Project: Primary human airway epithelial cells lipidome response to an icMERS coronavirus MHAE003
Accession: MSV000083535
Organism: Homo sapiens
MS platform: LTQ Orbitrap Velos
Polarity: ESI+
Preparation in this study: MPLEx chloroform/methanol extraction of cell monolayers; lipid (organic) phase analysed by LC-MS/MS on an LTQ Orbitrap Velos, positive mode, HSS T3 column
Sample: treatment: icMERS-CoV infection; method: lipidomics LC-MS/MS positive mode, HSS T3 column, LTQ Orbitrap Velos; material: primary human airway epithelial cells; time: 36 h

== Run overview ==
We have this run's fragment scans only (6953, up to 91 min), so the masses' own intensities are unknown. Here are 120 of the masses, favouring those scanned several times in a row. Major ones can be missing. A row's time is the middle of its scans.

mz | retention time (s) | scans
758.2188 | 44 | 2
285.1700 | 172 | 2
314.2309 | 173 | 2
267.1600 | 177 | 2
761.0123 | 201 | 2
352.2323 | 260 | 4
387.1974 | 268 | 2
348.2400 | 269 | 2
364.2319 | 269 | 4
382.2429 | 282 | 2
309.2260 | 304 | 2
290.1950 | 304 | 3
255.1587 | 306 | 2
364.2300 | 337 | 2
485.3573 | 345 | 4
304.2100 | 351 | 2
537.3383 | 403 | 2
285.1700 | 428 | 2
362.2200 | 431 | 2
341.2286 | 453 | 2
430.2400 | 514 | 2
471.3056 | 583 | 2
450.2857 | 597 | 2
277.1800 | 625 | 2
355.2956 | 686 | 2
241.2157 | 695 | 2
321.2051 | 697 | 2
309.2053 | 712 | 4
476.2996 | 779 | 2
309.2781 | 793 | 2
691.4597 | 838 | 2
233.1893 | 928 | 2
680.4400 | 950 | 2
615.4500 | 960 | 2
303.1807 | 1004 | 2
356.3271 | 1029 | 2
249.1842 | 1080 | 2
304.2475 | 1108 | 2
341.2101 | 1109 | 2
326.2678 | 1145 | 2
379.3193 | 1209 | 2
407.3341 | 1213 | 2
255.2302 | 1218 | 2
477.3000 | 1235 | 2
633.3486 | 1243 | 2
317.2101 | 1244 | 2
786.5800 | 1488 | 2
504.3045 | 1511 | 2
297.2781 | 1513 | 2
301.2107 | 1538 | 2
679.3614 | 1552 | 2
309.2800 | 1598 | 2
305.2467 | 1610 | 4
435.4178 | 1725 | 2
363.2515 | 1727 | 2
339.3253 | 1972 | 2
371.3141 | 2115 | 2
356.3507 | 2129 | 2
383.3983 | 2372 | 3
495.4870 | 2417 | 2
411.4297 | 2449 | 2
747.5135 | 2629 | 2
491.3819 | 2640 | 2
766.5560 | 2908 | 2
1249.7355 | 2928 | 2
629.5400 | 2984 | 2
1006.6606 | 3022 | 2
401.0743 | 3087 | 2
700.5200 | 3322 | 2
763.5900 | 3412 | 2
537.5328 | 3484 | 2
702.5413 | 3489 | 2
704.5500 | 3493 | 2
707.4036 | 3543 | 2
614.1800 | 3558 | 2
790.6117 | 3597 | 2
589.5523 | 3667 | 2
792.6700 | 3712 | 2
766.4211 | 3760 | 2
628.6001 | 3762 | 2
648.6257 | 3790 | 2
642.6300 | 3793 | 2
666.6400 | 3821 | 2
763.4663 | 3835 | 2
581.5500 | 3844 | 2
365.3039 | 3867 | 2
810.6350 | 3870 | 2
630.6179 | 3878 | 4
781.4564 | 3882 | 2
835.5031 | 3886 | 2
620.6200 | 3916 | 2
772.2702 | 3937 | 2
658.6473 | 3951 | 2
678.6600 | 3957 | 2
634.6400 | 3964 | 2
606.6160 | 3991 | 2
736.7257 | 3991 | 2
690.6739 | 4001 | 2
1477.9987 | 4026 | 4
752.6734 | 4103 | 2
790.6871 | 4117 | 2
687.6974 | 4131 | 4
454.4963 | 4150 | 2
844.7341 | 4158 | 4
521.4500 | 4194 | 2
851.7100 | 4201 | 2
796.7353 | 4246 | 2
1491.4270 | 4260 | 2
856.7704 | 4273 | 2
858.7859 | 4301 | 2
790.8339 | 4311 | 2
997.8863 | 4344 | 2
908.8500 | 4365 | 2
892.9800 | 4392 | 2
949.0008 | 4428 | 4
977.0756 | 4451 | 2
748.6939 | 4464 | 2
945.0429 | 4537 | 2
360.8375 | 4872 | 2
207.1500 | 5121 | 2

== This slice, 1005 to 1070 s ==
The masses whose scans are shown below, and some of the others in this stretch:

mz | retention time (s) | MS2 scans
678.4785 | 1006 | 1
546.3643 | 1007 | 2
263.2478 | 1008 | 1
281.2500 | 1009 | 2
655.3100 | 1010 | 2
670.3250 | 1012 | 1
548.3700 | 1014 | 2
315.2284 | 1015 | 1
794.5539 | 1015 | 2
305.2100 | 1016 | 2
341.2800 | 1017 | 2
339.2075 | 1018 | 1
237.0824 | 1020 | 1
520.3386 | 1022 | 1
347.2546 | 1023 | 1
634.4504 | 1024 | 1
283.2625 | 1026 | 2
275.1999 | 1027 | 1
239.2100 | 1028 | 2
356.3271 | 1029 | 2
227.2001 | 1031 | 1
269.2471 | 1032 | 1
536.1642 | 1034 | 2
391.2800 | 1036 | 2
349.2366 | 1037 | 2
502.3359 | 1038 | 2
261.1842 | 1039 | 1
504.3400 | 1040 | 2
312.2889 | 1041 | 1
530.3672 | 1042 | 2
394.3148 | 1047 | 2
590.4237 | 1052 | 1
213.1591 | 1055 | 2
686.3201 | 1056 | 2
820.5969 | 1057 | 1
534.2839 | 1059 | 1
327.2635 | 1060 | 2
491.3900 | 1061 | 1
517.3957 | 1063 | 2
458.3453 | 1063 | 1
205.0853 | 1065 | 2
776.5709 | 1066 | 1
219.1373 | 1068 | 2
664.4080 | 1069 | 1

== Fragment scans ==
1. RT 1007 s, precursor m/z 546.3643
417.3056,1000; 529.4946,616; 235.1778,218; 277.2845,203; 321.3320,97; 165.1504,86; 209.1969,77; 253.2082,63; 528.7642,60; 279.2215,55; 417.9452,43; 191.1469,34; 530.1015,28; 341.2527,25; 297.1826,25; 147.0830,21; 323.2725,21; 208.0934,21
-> Composition C28H52NO9+; not identified further. Class: Benzene and substituted derivatives. This scan alone may not settle the call.

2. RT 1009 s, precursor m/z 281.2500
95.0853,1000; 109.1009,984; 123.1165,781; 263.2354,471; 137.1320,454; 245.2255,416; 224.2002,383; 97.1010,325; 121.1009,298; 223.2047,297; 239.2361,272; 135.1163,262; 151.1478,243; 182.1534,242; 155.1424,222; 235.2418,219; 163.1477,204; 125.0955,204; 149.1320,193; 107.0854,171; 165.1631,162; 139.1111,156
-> Not annotated.

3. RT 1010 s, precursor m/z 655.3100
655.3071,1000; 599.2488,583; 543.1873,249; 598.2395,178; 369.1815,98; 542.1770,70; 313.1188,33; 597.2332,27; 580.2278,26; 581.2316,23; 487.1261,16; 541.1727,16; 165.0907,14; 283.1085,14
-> Ranked ion formulas (unconfirmed): C37H43N4O7+, score 0.26. Neutral losses: C4H8 to 599.2488.

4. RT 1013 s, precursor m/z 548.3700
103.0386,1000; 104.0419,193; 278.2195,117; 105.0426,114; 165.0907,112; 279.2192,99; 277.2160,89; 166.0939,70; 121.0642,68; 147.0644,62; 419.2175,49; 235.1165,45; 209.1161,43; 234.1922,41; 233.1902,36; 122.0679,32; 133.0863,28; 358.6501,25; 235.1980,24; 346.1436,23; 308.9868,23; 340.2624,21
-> Ion formula probably C28H55NO7P+. This scan alone may not settle the call.
Peak assignments:
  103.0386 C4H7O3+
  121.0642 C8H9O+
  147.0644 C6H11O4+
  165.0907 C10H13O2+
  209.1161 C12H17O3+
  277.2160 C18H29O2+
  419.2175 C20H36O7P+

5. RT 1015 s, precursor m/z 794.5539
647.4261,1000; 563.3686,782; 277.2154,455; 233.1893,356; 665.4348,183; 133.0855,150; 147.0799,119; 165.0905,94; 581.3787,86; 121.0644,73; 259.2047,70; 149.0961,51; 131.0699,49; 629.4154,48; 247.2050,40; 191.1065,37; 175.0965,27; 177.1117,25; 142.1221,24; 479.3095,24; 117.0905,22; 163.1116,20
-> Low-mass fragments fit 149.0961 C10H13O+, 133.0855 C6H13O3+, 121.0644 C8H9O+. Possible markers: 133.0855 (polyethylene glycol unit).

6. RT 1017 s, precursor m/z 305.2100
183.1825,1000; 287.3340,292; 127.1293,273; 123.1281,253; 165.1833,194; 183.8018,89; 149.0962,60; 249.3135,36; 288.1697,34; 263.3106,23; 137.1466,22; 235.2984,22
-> Composition C19H29O3+; not identified further. This scan alone may not settle the call. Some main peaks are unassigned, so the spectrum may be mixed.

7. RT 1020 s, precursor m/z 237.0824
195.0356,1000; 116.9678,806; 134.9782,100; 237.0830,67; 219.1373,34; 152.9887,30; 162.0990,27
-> Likely inorganic or metal-containing ion.

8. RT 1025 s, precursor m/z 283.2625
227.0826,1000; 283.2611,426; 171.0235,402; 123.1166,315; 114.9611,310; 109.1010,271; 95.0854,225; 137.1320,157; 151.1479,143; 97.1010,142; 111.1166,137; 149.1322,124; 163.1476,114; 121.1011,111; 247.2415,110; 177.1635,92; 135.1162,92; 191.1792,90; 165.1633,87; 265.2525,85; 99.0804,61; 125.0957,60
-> Likely formula C18H34O2 ([M+H]+, ion C18H35O2+).

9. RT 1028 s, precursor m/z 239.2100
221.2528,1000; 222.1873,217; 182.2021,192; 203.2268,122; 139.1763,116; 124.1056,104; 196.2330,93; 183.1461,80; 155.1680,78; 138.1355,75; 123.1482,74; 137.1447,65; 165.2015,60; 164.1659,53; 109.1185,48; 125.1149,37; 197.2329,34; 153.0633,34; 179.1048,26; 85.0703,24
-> Composition C14H27N2O+; not identified further. This scan alone may not settle the call. Some main peaks are unassigned, so the spectrum may be mixed.

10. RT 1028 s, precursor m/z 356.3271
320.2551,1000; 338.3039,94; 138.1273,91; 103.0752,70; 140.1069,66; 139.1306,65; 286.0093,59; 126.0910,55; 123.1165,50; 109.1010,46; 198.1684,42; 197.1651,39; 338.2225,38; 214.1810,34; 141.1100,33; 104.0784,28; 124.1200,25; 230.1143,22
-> Low-mass fragments fit 140.1069 C8H14NO+, 138.1273 C9H16N+, 126.0910 C7H12NO+, 123.1165 C9H15+, 103.0752 C5H11O2+.

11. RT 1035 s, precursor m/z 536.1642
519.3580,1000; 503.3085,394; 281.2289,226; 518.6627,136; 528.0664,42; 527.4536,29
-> Likely siloxane background ion. This scan alone may not settle the call.

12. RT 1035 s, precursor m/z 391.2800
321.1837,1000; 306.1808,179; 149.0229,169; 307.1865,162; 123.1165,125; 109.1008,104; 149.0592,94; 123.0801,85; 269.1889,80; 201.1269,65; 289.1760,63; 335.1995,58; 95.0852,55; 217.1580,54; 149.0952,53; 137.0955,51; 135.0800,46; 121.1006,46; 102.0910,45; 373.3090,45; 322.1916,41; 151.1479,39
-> Low-mass fragments fit 123.1165 C9H15+, 123.0801 C8H11O+, 109.1008 C8H13+, 95.0852 C7H11+.

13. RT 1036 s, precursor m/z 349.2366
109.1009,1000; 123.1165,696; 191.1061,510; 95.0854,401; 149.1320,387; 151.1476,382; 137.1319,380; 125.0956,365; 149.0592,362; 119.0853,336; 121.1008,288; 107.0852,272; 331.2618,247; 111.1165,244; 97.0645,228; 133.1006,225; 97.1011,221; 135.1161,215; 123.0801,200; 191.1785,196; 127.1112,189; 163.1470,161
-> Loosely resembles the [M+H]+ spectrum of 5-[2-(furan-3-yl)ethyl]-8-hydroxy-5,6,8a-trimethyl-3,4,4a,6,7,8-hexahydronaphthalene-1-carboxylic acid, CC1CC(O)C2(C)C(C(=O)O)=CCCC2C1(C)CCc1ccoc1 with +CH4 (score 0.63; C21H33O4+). Ranked ion formulas (unconfirmed): C21H33O4+, score 0.84. If right, neutral C21H32O4, [M+H]+. Assuming C21H33O4+: fragments: 191.1785 C14H23+, 191.1061 C12H15O2+, 163.1470 C12H19+, 151.1476 C11H19+, 149.1320 C11H17+, 149.0592 C9H9O2+, 137.1319 C10H17+, 135.1161 C10H15+, 133.1006 C10H13+, 127.1112 C8H15O+, 125.0956 C8H13O+, 123.1165 C9H15+, 123.0801 C8H11O+, 121.1008 C9H13+, 119.0853 C9H11+, 111.1165 C8H15+, 109.1009 C8H13+, 107.0852 C8H11+, 97.1011 C7H13+, 97.0645 C6H9O+, 95.0854 C7H11+.

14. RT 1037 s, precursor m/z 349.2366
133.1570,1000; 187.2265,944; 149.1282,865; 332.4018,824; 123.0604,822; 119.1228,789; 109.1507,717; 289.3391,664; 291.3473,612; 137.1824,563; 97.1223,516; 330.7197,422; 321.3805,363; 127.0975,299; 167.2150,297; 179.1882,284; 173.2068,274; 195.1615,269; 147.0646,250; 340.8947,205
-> Ion formula probably C21H33O4+. This scan alone may not settle the call. Some main peaks are unassigned, so the spectrum may be mixed.

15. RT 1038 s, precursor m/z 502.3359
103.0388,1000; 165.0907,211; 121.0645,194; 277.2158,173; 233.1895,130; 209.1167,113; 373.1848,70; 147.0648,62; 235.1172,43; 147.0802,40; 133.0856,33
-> Tentatively CC(C)(C)CC(C)(C)c1ccc(OCCOCCOCCOCCOCCOCC(=O)O)cc1 (C26H44O8, [M+NH4]+). Class: Benzene and substituted derivatives.
Ranked candidates for C26H44O8 [M+NH4]+:
  CC(C)(C)CC(C)(C)c1ccc(OCCOCCOCCOCCOCCOCC(=O)O)cc1, p=0.68
  CCCCCC(C)(C)c1ccc(OCCOCCOCCOCCOCCOCC(=O)O)cc1, p=0.05
  CCCCCCCCc1ccc(OCCOCCOCCOCCOCCOCC(=O)O)cc1, p=0.04
  other, p=0.23
Peak assignments:
  103.0388 C4H7O3+
  121.0645 C8H9O+
  147.0648 C6H11O4+
  165.0907 C10H13O2+
  209.1167 C12H17O3+
  233.1895 C16H25O+
  235.1172 C10H19O6+
  277.2158 C18H29O2+
  373.1848 C18H29O8+

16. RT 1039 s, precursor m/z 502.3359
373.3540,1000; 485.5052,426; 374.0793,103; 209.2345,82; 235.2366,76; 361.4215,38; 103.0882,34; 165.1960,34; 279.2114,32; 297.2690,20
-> Composition C26H48NO8+; not identified further. This scan alone may not settle the call.

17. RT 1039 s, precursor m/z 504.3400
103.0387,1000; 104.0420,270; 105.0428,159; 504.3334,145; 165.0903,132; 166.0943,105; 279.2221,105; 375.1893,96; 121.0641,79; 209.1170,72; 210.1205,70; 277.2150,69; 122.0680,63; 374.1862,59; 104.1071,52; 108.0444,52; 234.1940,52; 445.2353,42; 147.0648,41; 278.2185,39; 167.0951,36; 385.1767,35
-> Low-mass fragments fit 108.0444 C6H6NO+, 104.1071 C5H14NO+, 103.0387 C4H7O3+.

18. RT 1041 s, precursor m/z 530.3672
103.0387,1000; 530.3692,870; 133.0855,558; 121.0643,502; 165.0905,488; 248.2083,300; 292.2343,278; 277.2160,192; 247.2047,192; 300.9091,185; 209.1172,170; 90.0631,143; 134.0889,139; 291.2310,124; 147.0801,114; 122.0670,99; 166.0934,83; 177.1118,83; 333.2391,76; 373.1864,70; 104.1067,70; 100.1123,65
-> Low-mass fragments fit 133.0855 C6H13O3+, 121.0643 C8H9O+, 104.1067 C5H14NO+, 103.0387 C4H7O3+, 100.1123 C6H14N+. Possible markers: 133.0855 (polyethylene glycol unit).

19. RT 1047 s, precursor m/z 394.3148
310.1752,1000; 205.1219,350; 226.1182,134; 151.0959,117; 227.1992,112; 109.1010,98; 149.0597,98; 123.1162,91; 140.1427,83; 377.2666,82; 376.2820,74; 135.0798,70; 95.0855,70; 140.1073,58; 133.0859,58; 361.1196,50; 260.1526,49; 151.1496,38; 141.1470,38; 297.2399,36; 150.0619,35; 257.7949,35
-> Low-mass fragments fit 140.1427 C9H18N+, 140.1073 C8H14NO+, 133.0859 C6H13O3+, 123.1162 C9H15+, 109.1010 C8H13+, 95.0855 C7H11+.

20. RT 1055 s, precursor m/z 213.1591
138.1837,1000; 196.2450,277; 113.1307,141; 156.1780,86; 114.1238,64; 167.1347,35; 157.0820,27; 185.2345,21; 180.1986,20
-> Composition C11H21N2O2+; not identified further. This scan alone may not settle the call. Some main peaks are unassigned, so the spectrum may be mixed.

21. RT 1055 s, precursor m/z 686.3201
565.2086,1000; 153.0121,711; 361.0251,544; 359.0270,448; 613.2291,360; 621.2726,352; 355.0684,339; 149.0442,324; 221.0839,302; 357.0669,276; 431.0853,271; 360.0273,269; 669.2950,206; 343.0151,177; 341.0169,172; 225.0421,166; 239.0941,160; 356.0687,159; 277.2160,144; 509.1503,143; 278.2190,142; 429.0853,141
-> Neutral losses: NH3 to 669.2950. Low-mass fragments fit 149.0442 C5H9O5+.

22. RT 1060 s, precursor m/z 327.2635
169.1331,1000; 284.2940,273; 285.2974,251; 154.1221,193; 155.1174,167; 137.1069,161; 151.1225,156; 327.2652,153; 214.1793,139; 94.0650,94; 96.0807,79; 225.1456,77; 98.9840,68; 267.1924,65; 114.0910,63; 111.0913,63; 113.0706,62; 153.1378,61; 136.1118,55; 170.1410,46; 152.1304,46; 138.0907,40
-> Low-mass fragments fit 169.1331 C9H17N2O+, 155.1174 C8H15N2O+, 154.1221 C9H16NO+, 153.1378 C9H17N2+, 151.1225 C9H15N2+, 137.1069 C8H13N2+, 136.1118 C9H14N+, 114.0910 C6H12NO+, 113.0706 C5H9N2O+, 111.0913 C6H11N2+, 96.0807 C6H10N+, 94.0650 C6H8N+.

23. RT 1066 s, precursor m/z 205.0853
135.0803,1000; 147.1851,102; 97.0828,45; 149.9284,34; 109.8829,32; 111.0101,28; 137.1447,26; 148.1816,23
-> Ion formula probably C12H13O3+.
Ranked candidates for C12H12O3 [M+H]+:
  ethenyl (2-prop-1-en-2-ylphenyl) carbonate, C=COC(=O)Oc1ccccc1C(=C)C, p=0.11
  other, p=0.89
Peak assignments:
  135.0803 C9H11O+ (C3H2O2 lost)

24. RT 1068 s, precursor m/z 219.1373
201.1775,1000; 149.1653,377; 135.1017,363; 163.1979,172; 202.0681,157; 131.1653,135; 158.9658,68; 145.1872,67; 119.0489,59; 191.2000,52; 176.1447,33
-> Composition C14H19O2+; not identified further. This scan alone may not settle the call. Some main peaks are unassigned, so the spectrum may be mixed.

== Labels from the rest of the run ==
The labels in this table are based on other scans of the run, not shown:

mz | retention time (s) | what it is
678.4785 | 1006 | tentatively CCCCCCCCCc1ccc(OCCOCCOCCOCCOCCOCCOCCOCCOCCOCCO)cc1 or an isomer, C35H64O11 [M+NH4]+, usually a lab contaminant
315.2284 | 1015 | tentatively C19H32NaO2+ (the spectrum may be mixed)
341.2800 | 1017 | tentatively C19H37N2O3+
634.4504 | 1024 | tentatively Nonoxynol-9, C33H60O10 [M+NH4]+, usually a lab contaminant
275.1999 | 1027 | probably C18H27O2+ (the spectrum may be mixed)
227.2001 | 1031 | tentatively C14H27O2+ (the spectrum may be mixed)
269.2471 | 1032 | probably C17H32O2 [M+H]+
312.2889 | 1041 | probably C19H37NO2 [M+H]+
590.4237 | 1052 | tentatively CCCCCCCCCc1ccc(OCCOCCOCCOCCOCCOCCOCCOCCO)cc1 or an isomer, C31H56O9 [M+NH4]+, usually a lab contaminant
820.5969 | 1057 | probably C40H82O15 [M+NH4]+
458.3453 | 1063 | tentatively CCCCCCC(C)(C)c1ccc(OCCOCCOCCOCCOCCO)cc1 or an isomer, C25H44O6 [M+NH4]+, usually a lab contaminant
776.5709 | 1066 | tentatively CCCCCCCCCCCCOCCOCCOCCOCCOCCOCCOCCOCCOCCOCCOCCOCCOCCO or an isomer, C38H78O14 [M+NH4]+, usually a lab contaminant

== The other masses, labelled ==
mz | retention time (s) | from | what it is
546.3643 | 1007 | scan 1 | probably C28H52NO9+
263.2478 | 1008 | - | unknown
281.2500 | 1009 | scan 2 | unknown
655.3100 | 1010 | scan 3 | unknown
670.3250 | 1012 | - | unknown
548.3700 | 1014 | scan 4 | tentatively C28H55NO7P+
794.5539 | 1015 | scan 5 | unknown
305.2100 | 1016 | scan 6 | probably C19H29O3+ (the spectrum may be mixed)
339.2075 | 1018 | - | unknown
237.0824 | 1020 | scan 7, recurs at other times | probably an inorganic or metal-containing ion (perhaps background, or a peak's tail)
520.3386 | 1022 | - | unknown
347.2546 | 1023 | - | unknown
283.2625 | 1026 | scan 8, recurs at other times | probably C18H34O2 [M+H]+ (perhaps background, or a peak's tail)
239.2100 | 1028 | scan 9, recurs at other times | probably C14H27N2O+ (the spectrum may be mixed) (perhaps background, or a peak's tail)
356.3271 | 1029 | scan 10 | unknown
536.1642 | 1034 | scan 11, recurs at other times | probably a siloxane background ion (perhaps background, or a peak's tail)
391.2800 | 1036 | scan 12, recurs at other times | unknown (perhaps background, or a peak's tail)
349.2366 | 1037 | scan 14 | tentatively C21H33O4+ (the spectrum may be mixed)
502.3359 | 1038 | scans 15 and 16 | tentatively CC(C)(C)CC(C)(C)c1ccc(OCCOCCOCCOCCOCCOCC(=O)O)cc1, C26H44O8 [M+NH4]+, usually a lab contaminant
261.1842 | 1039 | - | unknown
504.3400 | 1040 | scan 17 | unknown
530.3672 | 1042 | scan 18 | unknown
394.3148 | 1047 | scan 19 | unknown
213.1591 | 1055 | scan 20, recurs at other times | probably C11H21N2O2+ (the spectrum may be mixed) (perhaps background, or a peak's tail)
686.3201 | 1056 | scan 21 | unknown
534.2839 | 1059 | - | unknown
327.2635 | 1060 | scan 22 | unknown
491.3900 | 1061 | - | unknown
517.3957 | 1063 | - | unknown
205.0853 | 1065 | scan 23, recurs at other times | tentatively C12H13O3+ (perhaps background, or a peak's tail)
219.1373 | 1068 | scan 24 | probably C14H19O2+ (the spectrum may be mixed)
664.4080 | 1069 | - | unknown